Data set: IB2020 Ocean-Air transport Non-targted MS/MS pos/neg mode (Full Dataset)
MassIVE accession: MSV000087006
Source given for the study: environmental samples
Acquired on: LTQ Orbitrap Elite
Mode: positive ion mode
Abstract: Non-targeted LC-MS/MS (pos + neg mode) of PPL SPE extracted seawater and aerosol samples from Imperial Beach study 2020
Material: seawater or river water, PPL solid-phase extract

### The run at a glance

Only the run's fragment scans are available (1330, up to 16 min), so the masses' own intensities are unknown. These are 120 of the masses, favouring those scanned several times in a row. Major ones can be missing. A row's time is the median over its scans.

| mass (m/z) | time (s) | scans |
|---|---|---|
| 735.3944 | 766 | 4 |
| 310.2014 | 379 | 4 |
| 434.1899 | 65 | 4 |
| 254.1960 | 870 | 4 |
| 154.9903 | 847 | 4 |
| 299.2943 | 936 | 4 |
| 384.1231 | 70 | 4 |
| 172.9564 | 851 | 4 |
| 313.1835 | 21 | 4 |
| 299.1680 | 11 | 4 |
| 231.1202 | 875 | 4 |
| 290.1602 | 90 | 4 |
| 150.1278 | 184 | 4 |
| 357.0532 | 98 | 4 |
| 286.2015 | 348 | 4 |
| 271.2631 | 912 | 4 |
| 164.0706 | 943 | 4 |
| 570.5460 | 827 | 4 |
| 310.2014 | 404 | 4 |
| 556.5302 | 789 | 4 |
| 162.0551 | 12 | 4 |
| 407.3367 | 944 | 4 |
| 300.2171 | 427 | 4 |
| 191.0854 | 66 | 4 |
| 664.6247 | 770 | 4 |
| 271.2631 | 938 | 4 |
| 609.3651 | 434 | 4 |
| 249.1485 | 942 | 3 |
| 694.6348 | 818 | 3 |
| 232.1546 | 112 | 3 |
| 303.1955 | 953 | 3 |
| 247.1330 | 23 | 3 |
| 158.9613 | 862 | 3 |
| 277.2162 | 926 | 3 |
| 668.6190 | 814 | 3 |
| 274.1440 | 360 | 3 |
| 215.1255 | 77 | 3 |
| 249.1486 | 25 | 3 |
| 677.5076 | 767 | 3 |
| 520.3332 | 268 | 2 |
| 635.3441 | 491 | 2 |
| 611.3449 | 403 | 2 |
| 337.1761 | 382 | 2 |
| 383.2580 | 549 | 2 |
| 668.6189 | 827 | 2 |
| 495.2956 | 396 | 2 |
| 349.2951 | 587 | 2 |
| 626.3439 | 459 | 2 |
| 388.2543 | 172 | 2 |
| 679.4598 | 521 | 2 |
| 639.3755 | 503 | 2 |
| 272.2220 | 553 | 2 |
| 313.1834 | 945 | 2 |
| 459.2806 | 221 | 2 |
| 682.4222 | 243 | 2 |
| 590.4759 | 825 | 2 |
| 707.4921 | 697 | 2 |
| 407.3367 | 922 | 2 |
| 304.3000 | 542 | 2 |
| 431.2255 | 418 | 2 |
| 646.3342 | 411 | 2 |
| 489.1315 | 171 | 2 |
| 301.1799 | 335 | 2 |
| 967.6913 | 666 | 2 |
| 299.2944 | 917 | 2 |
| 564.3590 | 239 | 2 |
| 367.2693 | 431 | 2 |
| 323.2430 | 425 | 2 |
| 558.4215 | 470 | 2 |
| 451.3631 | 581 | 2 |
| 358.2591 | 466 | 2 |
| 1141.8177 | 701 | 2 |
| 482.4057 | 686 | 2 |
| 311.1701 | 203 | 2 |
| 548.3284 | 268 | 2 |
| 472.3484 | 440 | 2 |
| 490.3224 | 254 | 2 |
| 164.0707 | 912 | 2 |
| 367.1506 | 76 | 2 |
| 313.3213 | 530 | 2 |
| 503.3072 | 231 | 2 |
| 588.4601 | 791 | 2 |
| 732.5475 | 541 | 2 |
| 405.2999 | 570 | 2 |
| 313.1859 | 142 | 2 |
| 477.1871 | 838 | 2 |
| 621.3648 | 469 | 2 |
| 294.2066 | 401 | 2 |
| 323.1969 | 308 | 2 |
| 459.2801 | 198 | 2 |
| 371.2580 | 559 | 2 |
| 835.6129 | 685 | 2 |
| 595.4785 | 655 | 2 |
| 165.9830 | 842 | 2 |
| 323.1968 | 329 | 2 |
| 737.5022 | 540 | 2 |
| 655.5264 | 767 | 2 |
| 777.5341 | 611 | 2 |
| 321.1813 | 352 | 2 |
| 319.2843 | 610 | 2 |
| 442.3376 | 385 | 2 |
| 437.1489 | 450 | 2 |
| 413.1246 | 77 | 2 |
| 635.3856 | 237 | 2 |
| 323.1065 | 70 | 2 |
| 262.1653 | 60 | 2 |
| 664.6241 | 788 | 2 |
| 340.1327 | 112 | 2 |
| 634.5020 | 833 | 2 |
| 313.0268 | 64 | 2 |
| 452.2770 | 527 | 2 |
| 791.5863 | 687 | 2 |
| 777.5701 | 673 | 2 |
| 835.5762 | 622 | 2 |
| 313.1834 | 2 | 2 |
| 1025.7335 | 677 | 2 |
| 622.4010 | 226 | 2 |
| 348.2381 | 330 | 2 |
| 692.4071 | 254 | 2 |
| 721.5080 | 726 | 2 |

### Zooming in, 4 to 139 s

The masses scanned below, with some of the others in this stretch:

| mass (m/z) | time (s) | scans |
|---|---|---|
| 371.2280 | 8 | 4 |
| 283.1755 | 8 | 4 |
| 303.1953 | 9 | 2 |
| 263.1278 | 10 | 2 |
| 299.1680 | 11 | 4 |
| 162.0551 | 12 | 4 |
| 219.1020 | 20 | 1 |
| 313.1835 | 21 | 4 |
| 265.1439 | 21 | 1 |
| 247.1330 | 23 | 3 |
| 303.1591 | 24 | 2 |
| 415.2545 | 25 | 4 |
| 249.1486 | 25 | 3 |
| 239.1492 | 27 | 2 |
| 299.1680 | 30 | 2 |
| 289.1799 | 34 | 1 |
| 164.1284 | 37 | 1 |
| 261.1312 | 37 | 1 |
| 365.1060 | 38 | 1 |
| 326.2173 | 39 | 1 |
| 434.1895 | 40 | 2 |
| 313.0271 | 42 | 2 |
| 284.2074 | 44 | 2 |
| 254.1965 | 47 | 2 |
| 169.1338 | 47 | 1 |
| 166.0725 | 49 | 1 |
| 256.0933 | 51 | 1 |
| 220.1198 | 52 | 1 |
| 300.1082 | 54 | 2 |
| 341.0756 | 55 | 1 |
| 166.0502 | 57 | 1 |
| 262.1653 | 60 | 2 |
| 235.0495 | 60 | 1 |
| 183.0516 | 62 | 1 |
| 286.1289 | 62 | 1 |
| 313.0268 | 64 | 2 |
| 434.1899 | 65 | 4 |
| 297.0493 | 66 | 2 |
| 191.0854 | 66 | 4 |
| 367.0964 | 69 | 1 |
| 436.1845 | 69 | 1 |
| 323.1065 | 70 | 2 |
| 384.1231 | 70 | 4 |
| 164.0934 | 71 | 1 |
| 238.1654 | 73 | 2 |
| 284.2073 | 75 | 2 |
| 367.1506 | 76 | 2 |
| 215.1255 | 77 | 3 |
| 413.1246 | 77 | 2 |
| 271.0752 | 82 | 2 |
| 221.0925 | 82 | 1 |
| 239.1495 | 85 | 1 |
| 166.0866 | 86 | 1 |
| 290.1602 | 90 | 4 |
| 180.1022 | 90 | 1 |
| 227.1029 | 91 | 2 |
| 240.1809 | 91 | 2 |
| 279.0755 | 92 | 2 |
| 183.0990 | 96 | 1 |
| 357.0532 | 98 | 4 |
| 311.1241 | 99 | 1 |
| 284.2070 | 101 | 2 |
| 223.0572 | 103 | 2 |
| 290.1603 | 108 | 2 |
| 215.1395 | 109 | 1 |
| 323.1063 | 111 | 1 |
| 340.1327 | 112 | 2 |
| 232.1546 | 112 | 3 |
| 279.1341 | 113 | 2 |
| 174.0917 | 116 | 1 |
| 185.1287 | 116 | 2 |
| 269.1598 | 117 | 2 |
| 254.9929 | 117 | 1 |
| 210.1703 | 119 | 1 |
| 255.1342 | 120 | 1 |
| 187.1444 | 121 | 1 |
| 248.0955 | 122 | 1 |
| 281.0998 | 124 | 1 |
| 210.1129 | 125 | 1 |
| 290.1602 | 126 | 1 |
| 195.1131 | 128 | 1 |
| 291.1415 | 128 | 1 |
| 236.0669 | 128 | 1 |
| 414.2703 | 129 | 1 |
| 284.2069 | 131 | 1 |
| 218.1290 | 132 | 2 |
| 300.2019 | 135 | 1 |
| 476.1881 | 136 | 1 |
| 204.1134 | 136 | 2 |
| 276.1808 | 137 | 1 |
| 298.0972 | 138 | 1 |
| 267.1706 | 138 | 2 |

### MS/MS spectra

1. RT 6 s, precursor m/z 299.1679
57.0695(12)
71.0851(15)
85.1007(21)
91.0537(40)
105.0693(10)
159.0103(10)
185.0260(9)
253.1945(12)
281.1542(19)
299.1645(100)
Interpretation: Small ions: 105.0693 C8H9+, 91.0537 C7H7+, 85.1007 C6H13+, 71.0851 C5H11+, 57.0695 C4H9+. No confident formula. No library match.

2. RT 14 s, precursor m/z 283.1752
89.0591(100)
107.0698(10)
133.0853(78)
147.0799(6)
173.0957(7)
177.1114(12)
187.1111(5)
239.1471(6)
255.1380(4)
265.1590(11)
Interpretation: Candidate ion formulas, none certain: C12H27O7+, score 0.69. Top candidate: [M+H]+ of C12H26O7. Under C12H27O7+: assigned product ions: 239.1471 C10H23O6+, 177.1114 C8H17O4+, 147.0799 C10H11O+, 133.0853 C6H13O3+, 107.0698 C4H11O3+, 89.0591 C4H9O2+. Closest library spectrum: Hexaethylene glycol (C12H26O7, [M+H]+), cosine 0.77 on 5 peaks; too weak to name it.

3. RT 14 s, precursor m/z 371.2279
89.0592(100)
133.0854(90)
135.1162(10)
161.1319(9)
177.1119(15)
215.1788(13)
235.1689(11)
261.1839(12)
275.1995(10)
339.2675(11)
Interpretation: Best ion formula, uncertain: C16H35O9+.
Fragment ions: 235.1689 C15H23O2+ | 177.1119 C8H17O4+ | 161.1319 C12H17+ | 135.1162 C10H15+ | 133.0854 C6H13O3+ | 89.0592 C4H9O2+

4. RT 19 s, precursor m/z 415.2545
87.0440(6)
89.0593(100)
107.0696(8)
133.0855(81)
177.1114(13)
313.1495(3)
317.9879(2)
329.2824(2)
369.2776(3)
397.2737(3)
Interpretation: [M+H]+ of C18H38O10; best candidate, uncertain: Nonaethylene glycol, OCCOCCOCCOCCOCCOCCOCCOCCOCCO. Class: Organooxygen compounds.
Ranked candidates for C18H38O10 [M+H]+: Nonaethylene glycol, OCCOCCOCCOCCOCCOCCOCCOCCOCCO, p=0.58 | none of these, p=0.42
Fragment ions: 177.1114 C8H17O4+ | 133.0855 C6H13O3+ | 107.0696 C4H11O3+ | 89.0593 C4H9O2+ | 87.0440 C4H7O2+

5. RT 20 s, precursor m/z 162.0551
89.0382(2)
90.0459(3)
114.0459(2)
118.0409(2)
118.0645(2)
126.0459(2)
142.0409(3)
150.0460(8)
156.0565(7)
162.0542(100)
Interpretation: Composition C9H8NO2+; not identified further.

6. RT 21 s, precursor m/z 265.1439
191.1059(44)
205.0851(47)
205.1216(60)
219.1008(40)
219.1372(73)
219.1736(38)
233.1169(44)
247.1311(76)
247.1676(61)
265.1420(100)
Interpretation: Ion C15H21O4+, likely [M+H]+ of C15H20O4; structure open.
Fragment ions: 265.1420 precursor | 247.1311 C15H19O3+ | 233.1169 C14H17O3+ | 219.1372 C14H19O2+ | 219.1008 C13H15O3+ | 205.1216 C13H17O2+ | 205.0851 C12H13O3+ | 191.1059 C12H15O2+

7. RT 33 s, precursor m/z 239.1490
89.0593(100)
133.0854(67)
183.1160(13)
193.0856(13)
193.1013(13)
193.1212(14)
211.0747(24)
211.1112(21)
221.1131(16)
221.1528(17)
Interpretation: Small ions: 133.0854 C6H13O3+, 89.0593 C4H9O2+. No confident formula. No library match.

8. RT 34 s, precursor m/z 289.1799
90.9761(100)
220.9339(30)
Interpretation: Best ion formula, uncertain: C18H25O3+. Some main peaks are unassigned, so the spectrum may be mixed.

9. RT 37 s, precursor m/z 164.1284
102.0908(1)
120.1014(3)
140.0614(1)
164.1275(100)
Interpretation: Likely tris(2-hydroxyethyl)-methylazanium, C[N+](CCO)(CCO)CCO (C7H18NO3, [M]+). Class: Organonitrogen compounds.
Ranked candidates for C7H18NO3 [M]+: tris(2-hydroxyethyl)-methylazanium, C[N+](CCO)(CCO)CCO, p=0.77 | none of these, p=0.23
Fragment ions: 164.1275 precursor | 120.1014 C5H14NO2+ | 102.0908 C5H12NO+

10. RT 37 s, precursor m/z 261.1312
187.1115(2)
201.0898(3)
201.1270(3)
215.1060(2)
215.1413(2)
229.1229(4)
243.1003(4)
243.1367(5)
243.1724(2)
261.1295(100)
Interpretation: No confident formula. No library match.

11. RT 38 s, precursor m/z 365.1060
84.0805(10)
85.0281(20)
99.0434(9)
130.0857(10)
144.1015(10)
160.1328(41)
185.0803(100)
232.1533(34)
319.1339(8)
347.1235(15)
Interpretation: Ion C12H22NaO11+, likely [M+Na]+ of C12H22O11; structure open. A better scan would help confirm this.
Fragment ions: 185.0803 C9H13O4+ | 99.0434 C5H7O2+ | 85.0281 C4H5O2+

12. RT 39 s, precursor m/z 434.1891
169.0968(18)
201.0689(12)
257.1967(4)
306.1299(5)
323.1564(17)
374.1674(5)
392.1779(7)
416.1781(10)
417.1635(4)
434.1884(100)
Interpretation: Ion C17H32N5O4S2+, likely [M+H]+ of C17H31N5O4S2; structure open. A better scan would help confirm this.
Fragment ions: 434.1884 precursor | 416.1781 C17H30N5O3S2+ | 392.1779 C15H30N5O3S2+ | 374.1674 C15H28N5O2S2+ | 323.1564 C12H27N4O2S2+ | 306.1299 C12H24N3O2S2+ | 257.1967 C12H25N4O2+ | 169.0968 C8H13N2O2+

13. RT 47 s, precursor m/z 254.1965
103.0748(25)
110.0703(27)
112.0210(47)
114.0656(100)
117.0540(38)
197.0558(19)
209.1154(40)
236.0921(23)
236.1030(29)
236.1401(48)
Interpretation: Best ion formula, uncertain: C11H28NO5+. A better scan would help confirm this.

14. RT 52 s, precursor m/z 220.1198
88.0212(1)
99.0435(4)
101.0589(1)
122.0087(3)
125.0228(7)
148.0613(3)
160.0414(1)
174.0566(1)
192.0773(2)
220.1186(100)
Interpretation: Small ions: 148.0613 C6H6N5+. No confident formula. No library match.

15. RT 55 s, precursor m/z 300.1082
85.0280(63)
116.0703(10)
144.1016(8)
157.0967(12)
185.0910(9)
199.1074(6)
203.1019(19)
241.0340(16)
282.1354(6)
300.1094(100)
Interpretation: Precursor loses C3H9N to 241.0340. Small ions: 157.0967 C7H13N2O2+, 144.1016 C7H14NO2+, 116.0703 C5H10NO2+, 85.0280 C4H5O2+. No confident formula. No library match.

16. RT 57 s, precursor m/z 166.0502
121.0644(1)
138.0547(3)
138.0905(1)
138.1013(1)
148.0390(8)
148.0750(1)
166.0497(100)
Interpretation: Best ion formula, uncertain: C8H8NO3+.
Ranked candidates for C8H7NO3 [M+H]+: Formylanthranilic acid, O=CNc1ccccc1C(=O)O, p=0.06 | 2-Hydroxy-4H-benzo[1,4]oxazin-3-one, O=C1Nc2ccccc2OC1O, p=0.04 | none of these, p=0.90
Fragment ions: 166.0497 precursor | 148.0390 C8H6NO2+ | 138.0547 C7H8NO2+

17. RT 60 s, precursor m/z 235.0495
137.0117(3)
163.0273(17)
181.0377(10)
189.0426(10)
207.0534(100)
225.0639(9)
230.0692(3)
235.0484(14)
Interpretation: Reads as metal adduct ion.

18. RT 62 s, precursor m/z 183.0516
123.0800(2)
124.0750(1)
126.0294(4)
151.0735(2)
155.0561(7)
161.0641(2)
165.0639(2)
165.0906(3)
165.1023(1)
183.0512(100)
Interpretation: Ion C6H7N4O3+, likely [M+H]+ of C6H6N4O3; structure open.

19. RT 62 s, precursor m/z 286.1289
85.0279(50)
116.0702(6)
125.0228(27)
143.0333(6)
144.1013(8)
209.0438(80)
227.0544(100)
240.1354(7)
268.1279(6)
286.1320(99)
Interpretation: Precursor loses C3H9N to 227.0544. Candidate ion formulas, none certain: C13H20NO6+, score 0.81. Under C13H20NO6+: fragment formulas: 227.0544 C10H11O6+, 209.0438 C10H9O5+, 144.1013 C7H14NO2+, 143.0333 C6H7O4+, 125.0228 C6H5O3+, 116.0702 C5H10NO2+, 85.0279 C4H5O2+. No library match. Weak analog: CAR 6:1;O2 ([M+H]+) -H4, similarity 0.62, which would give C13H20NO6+.

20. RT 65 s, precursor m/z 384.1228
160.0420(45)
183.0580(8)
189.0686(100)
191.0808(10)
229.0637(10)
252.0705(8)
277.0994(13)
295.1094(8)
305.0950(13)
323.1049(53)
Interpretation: Tentatively amoxicilloic acid, CC1(C)SC(C(NC(=O)C(N)c2ccc(O)cc2)C(=O)O)NC1C(=O)O or a related isomer (C16H21N3O6S, [M+H]+). Class: Carboxylic acids and derivatives.
Fragment ions: 323.1049 C15H19N2O4S+ | 305.0950 C15H17N2O3S+ | 295.1094 C14H19N2O3S+ | 277.0994 C14H17N2O2S+ | 229.0637 C9H13N2O3S+ | 191.0808 C10H11N2O2+ | 183.0580 C8H11N2OS+ | 160.0420 C6H10NO2S+

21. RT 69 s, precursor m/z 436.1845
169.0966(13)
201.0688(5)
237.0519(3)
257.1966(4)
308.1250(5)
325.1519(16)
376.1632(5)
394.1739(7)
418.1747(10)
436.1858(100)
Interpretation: Small ions: 169.0966 C8H13N2O2+. Candidate ion formulas, none certain: C16H30N5O7S+, score 0.13. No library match.

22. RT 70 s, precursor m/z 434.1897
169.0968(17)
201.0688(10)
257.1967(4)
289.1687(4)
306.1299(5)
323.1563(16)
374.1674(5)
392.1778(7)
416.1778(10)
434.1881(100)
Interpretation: Best ion formula, uncertain: C17H32N5O4S2+. A better scan would help confirm this.
Fragment ions: 434.1881 precursor | 416.1778 C17H30N5O3S2+ | 392.1778 C15H30N5O3S2+ | 374.1674 C15H28N5O2S2+ | 323.1563 C12H27N4O2S2+ | 306.1299 C12H24N3O2S2+ | 289.1687 C12H25N4O2S+ | 257.1967 C12H25N4O2+ | 169.0968 C8H13N2O2+

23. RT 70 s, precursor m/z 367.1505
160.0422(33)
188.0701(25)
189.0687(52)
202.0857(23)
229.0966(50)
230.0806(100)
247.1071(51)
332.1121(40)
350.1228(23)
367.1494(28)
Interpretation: [M+H]+ of C17H22N2O7; probably 1-beta-D-Glucopyranosyl-L-tryptophan, NC(Cc1cn(C2OC(CO)C(O)C(O)C2O)c2ccccc12)C(=O)O or a near isomer.
Fragment ions: 367.1494 precursor | 350.1228 C17H20NO7+ | 332.1121 C17H18NO6+ | 247.1071 C13H15N2O3+ | 230.0806 C13H12NO3+ | 229.0966 C13H13N2O2+ | 202.0857 C12H12NO2+ | 189.0687 C15H9+ | 188.0701 C11H10NO2+

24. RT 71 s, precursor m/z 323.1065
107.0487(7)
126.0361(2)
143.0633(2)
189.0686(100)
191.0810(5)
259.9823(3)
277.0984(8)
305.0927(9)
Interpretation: Best ion formula, uncertain: C15H19N2O4S+.
Fragment ions: 277.0984 C14H17N2O2S+ | 191.0810 C10H11N2O2+ | 189.0686 C7H13N2O2S+ | 107.0487 C7H7O+

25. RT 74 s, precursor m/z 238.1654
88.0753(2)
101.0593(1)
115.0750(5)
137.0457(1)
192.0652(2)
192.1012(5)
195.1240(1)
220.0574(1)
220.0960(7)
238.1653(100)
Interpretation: Composition C10H24NO5+; not identified further. A better scan would help confirm this.

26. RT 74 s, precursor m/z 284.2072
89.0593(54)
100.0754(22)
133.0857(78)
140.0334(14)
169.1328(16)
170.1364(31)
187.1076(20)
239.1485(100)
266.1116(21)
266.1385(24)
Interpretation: Composition C12H30NO6+; not identified further. Class: Organooxygen compounds. A better scan would help confirm this.
Fragment ions: 239.1485 C10H23O6+ | 133.0857 C6H13O3+ | 89.0593 C4H9O2+

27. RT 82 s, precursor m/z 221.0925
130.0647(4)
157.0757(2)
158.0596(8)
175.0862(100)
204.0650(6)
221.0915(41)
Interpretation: [M+H]+ of C11H12N2O3; best candidate, uncertain: Oxindolylalanine, NC(CC1C(=O)Nc2ccccc21)C(=O)O. Class: Indoles and derivatives.
Ranked candidates for C11H12N2O3 [M+H]+: Oxindolylalanine, NC(CC1C(=O)Nc2ccccc21)C(=O)O, p=0.64 | O=C(O)C1CC2c3ccccc3NOC2N1, p=0.04 | 2-(3-amino-2-oxo-3,4-dihydro-1H-quinolin-4-yl)acetic acid, NC1C(=O)Nc2ccccc2C1CC(=O)O, p=0.04 | O=C(O)C1CC2(O)c3ccccc3NC2N1, p=0.03 | none of these, p=0.25
Fragment ions: 221.0915 precursor | 204.0650 C11H10NO3+ | 175.0862 C10H11N2O+ | 158.0596 C10H8NO+ | 130.0647 C9H8N+

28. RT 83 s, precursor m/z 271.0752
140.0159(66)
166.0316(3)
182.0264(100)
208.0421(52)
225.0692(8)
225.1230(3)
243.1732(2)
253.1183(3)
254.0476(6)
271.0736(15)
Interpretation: Likely 3-(Cystein-S-yl)paracetamol, CC(=O)Nc1ccc(O)c(SCC(N)C(=O)O)c1 (C11H14N2O4S, [M+H]+). Class: Carboxylic acids and derivatives.
Ranked candidates for C11H14N2O4S [M+H]+: 3-(Cystein-S-yl)paracetamol, CC(=O)Nc1ccc(O)c(SCC(N)C(=O)O)c1, p=0.75 | none of these, p=0.25
Fragment ions: 271.0736 precursor | 254.0476 C11H12NO4S+ | 225.0692 C10H13N2O2S+ | 208.0421 C10H10NO2S+ | 182.0264 C8H8NO2S+ | 140.0159 C6H6NOS+

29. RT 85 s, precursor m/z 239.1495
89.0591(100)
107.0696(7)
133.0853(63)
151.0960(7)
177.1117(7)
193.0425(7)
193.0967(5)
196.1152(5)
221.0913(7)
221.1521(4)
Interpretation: Ion C10H23O6+, likely [M+H]+ of C10H22O6; structure open. A better scan would help confirm this.
Ranked candidates for C10H22O6 [M+H]+: pentaethylene glycol, OCCOCCOCCOCCOCCO, p=0.35 | none of these, p=0.65
Fragment ions: 177.1117 C8H17O4+ | 151.0960 C6H15O4+ | 133.0853 C6H13O3+ | 107.0696 C4H11O3+ | 89.0591 C4H9O2+

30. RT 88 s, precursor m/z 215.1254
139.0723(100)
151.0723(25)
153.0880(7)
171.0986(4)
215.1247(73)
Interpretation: Tentatively 2-N,4-N-bis(methoxymethyl)-1,3,5-triazine-2,4,6-triamine, COCNc1nc(N)nc(NCOC)n1 or a related isomer (C7H14N6O2, [M+H]+).

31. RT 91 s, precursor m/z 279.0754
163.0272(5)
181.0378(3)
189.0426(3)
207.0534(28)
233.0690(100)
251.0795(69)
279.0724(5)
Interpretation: Reads as metal adduct ion.

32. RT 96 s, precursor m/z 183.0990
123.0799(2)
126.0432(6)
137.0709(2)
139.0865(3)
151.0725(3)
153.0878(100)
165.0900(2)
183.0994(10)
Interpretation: Precursor loses CH2O to 153.0878. Candidate ion formulas, none certain: C8H16NaO3+, score 0.23. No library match.

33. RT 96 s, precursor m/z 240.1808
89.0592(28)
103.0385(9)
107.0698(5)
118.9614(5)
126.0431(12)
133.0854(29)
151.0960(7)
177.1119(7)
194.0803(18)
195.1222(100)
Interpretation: Ion C10H26NO5+, likely [M+NH4]+ of C10H22O5; structure open. Class: Organooxygen compounds. A better scan would help confirm this.
Ranked candidates for C10H22O5 [M+NH4]+: 3,6,9,12-Tetraoxatetradecan-1-ol, CCOCCOCCOCCOCCO, p=0.35 | none of these, p=0.65
Fragment ions: 195.1222 C8H19O5+ | 177.1119 C8H17O4+ | 151.0960 C6H15O4+ | 107.0698 C4H11O3+ | 103.0385 C4H7O3+ | 89.0592 C4H9O2+

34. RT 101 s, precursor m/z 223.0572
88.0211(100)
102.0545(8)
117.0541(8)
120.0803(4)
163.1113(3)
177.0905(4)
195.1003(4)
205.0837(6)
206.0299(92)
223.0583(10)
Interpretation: [M+H]+ of C7H14N2O2S2; best candidate, uncertain: 2-amino-4-(dimethylcarbamothioylsulfanyl)butanoic acid, CN(C)C(=S)SCCC(N)C(=O)O. Class: Carboxylic acids and derivatives.
Ranked candidates for C7H14N2O2S2 [M+H]+: 2-amino-4-(dimethylcarbamothioylsulfanyl)butanoic acid, CN(C)C(=S)SCCC(N)C(=O)O, p=0.53 | none of these, p=0.47
Fragment ions: 223.0583 precursor | 206.0299 C7H12NO2S2+ | 102.0545 C4H8NO2+ | 88.0211 C3H6NS+

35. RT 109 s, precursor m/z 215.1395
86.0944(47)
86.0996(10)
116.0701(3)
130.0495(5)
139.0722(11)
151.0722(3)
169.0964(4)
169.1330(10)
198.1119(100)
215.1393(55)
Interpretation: Composition C10H19N2O3+; not identified further. A better scan would help confirm this.
Fragment ions: 215.1393 precursor | 198.1119 C10H16NO3+ | 169.1330 C9H17N2O+ | 169.0964 C8H13N2O2+ | 130.0495 C5H8NO3+

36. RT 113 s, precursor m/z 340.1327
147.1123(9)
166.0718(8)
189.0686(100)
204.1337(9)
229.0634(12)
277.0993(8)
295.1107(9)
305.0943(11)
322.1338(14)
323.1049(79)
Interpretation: [M+H]+ of C15H21N3O4S; best candidate, uncertain: CC1(C)SC(CNC(=O)C(N)c2ccc(O)cc2)NC1C(=O)O. Class: Carboxylic acids and derivatives.
Ranked candidates for C15H21N3O4S [M+H]+: CC1(C)SC(CNC(=O)C(N)c2ccc(O)cc2)NC1C(=O)O, p=0.70 | none of these, p=0.30
Fragment ions: 323.1049 C15H19N2O4S+ | 305.0943 C15H17N2O3S+ | 295.1107 C14H19N2O3S+ | 277.0993 C14H17N2O2S+ | 229.0634 C9H13N2O3S+ | 204.1337 C8H18N3O3+ | 189.0686 C7H13N2O2S+ | 147.1123 C6H15N2O2+

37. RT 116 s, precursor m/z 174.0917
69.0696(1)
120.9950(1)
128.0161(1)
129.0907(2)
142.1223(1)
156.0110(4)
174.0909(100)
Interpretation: No confident formula. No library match.

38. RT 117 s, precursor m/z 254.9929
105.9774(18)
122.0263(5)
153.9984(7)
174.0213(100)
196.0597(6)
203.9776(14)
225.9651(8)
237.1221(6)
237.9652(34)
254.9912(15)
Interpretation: Likely calcium adduct ion: CaC8H6N3O3Na+.

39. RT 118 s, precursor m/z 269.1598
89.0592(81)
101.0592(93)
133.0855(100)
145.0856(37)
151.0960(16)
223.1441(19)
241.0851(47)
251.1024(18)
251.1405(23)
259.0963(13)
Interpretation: Small ions: 151.0960 C6H15O4+, 133.0855 C6H13O3+, 89.0592 C4H9O2+. No confident formula. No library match.

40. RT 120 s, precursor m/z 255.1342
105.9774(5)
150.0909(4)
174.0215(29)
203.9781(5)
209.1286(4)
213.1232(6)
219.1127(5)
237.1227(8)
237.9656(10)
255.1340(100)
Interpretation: Best ion formula, uncertain: C12H19N2O4+.

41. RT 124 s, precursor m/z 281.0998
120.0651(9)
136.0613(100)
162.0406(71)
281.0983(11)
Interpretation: [M+H]+ of C10H12N6O4; best candidate, uncertain: 3-hydroxy-2-(7H-purin-6-ylcarbamoylamino)butanoic acid, CC(O)C(NC(=O)Nc1ncnc2nc[nH]c12)C(=O)O.
Ranked candidates for C10H12N6O4 [M+H]+: 3-hydroxy-2-(7H-purin-6-ylcarbamoylamino)butanoic acid, CC(O)C(NC(=O)Nc1ncnc2nc[nH]c12)C(=O)O, p=0.66 | none of these, p=0.34
Fragment ions: 281.0983 precursor | 162.0406 C6H4N5O+ | 136.0613 C5H6N5+ | 120.0651 C4H10NO3+

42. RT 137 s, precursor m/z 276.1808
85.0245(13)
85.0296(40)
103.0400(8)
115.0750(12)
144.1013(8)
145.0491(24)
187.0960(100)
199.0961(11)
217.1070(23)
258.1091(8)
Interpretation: Precursor loses C3H9N to 217.1070. Small ions: 145.0491 C6H9O4+, 144.1013 C7H14NO2+, 115.0750 C6H11O2+. No confident formula. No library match.

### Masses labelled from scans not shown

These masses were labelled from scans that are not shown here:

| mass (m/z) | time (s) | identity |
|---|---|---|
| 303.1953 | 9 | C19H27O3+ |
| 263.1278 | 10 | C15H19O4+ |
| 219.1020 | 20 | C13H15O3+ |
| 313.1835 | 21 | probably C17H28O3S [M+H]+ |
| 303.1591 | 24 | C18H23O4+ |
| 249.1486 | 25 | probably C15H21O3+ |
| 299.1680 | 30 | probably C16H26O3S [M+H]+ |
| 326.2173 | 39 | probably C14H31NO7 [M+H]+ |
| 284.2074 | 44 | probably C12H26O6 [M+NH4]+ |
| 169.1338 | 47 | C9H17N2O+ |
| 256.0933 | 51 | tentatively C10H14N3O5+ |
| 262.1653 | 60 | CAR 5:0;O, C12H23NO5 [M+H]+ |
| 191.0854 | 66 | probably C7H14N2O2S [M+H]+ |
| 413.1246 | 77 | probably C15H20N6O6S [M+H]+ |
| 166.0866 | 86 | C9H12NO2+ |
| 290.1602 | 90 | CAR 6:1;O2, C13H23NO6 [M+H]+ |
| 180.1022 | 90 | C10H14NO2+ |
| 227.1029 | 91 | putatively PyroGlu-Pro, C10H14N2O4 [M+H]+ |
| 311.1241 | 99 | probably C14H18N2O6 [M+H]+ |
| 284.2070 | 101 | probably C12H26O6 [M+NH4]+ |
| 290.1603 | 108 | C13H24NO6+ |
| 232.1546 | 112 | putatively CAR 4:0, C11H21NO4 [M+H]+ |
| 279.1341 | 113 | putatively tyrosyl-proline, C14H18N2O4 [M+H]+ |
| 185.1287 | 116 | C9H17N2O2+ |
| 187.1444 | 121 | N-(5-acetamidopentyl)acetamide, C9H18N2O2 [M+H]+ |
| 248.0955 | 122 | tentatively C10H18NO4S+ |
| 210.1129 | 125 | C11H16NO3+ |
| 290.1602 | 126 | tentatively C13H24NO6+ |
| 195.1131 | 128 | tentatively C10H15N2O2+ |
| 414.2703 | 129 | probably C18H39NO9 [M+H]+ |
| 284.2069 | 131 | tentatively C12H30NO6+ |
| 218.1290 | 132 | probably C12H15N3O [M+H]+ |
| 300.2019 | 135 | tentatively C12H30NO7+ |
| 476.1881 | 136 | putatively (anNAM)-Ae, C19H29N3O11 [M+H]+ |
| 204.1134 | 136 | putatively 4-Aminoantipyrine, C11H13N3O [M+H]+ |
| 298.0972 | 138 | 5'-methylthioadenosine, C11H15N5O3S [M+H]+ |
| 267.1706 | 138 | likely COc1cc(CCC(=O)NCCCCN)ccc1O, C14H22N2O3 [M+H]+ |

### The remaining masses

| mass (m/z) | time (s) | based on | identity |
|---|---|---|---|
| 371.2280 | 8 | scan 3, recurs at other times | tentatively C16H35O9+ (perhaps background, or a peak's tail) |
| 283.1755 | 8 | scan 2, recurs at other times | unknown (perhaps background, or a peak's tail) |
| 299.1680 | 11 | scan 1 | unknown |
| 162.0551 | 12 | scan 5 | probably C9H8NO2+ |
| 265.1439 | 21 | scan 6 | probably C15H20O4 [M+H]+ |
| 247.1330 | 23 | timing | probably [M+H-H2O]+ of the molecule that gives 265.1439 (C15H20O4) |
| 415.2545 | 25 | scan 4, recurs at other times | tentatively Nonaethylene glycol, C18H38O10 [M+H]+, usually a lab contaminant (perhaps background, or a peak's tail) |
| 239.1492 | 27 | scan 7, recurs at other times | unknown (perhaps background, or a peak's tail) |
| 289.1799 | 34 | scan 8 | tentatively C18H25O3+ (the spectrum may be mixed) |
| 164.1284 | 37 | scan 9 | likely tris(2-hydroxyethyl)-methylazanium, C7H18NO3 [M]+, usually a lab contaminant |
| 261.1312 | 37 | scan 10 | unknown |
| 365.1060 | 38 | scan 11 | probably C12H22O11 [M+Na]+ |
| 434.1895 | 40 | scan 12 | probably C17H31N5O4S2 [M+H]+ |
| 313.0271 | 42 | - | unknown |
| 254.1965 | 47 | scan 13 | tentatively C11H28NO5+ |
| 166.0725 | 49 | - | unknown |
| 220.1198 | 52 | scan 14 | unknown |
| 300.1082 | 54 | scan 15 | unknown |
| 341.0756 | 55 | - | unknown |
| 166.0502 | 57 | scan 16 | tentatively C8H8NO3+ |
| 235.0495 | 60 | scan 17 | probably a metal adduct ion |
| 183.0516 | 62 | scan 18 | probably C6H6N4O3 [M+H]+ |
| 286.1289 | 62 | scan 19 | unknown |
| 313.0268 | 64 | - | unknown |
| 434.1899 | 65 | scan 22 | tentatively C17H32N5O4S2+ |
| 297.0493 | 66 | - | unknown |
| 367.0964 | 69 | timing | probably [M+H-NH3]+ of the molecule that gives 384.1231 (tentatively amoxicilloic acid or an isomer) |
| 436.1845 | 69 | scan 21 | unknown |
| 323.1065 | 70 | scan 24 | tentatively C15H19N2O4S+ |
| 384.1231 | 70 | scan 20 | tentatively amoxicilloic acid or an isomer, C16H21N3O6S [M+H]+ |
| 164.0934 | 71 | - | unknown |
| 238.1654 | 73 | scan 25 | probably C10H24NO5+ |
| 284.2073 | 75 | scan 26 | probably C12H30NO6+ |
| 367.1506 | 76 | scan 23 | likely 1-beta-D-Glucopyranosyl-L-tryptophan or an isomer, C17H22N2O7 [M+H]+ |
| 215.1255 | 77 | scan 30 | tentatively 2-N,4-N-bis(methoxymethyl)-1,3,5-triazine-2,4,6-triamine or an isomer, C7H14N6O2 [M+H]+, usually a lab contaminant |
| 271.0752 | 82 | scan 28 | likely 3-(Cystein-S-yl)paracetamol, C11H14N2O4S [M+H]+ |
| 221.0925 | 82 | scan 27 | tentatively Oxindolylalanine, C11H12N2O3 [M+H]+ |
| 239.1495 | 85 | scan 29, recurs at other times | probably C10H22O6 [M+H]+ (perhaps background, or a peak's tail) |
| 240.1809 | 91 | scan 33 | probably C10H22O5 [M+NH4]+ |
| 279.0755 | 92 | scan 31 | probably a metal adduct ion |
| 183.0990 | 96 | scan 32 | unknown |
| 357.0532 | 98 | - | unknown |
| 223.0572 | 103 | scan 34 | tentatively 2-amino-4-(dimethylcarbamothioylsulfanyl)butanoic acid, C7H14N2O2S2 [M+H]+ |
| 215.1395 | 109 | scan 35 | probably C10H19N2O3+ |
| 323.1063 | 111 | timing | probably [M+H-NH3]+ of the molecule that gives 340.1327 (tentatively CC1(C)SC(CNC(=O)C(N)c2ccc(O)cc2)NC1C(=O)O) |
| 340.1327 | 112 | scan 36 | tentatively CC1(C)SC(CNC(=O)C(N)c2ccc(O)cc2)NC1C(=O)O, C15H21N3O4S [M+H]+ |
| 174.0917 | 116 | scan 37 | unknown |
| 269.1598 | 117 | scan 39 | unknown |
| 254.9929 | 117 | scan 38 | probably a calcium adduct ion |
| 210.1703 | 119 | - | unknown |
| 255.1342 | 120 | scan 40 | tentatively C12H19N2O4+ |
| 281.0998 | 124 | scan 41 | tentatively 3-hydroxy-2-(7H-purin-6-ylcarbamoylamino)butanoic acid, C10H12N6O4 [M+H]+ |
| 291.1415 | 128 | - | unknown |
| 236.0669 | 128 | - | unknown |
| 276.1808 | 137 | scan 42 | unknown |

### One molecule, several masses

- At 21 s, 2 masses probably come from one molecule, C15H20O4: 265.1439 [M+H]+ and 247.1330 [M+H-H2O]+.
- At 70 s, 2 masses probably come from one molecule, tentatively amoxicilloic acid or an isomer (C16H21N3O6S): 384.1231 [M+H]+ and 367.0964 [M+H-NH3]+.
- At 112 s, 2 masses probably come from one molecule, tentatively CC1(C)SC(CNC(=O)C(N)c2ccc(O)cc2)NC1C(=O)O (C15H21N3O4S): 340.1327 [M+H]+ and 323.1063 [M+H-NH3]+.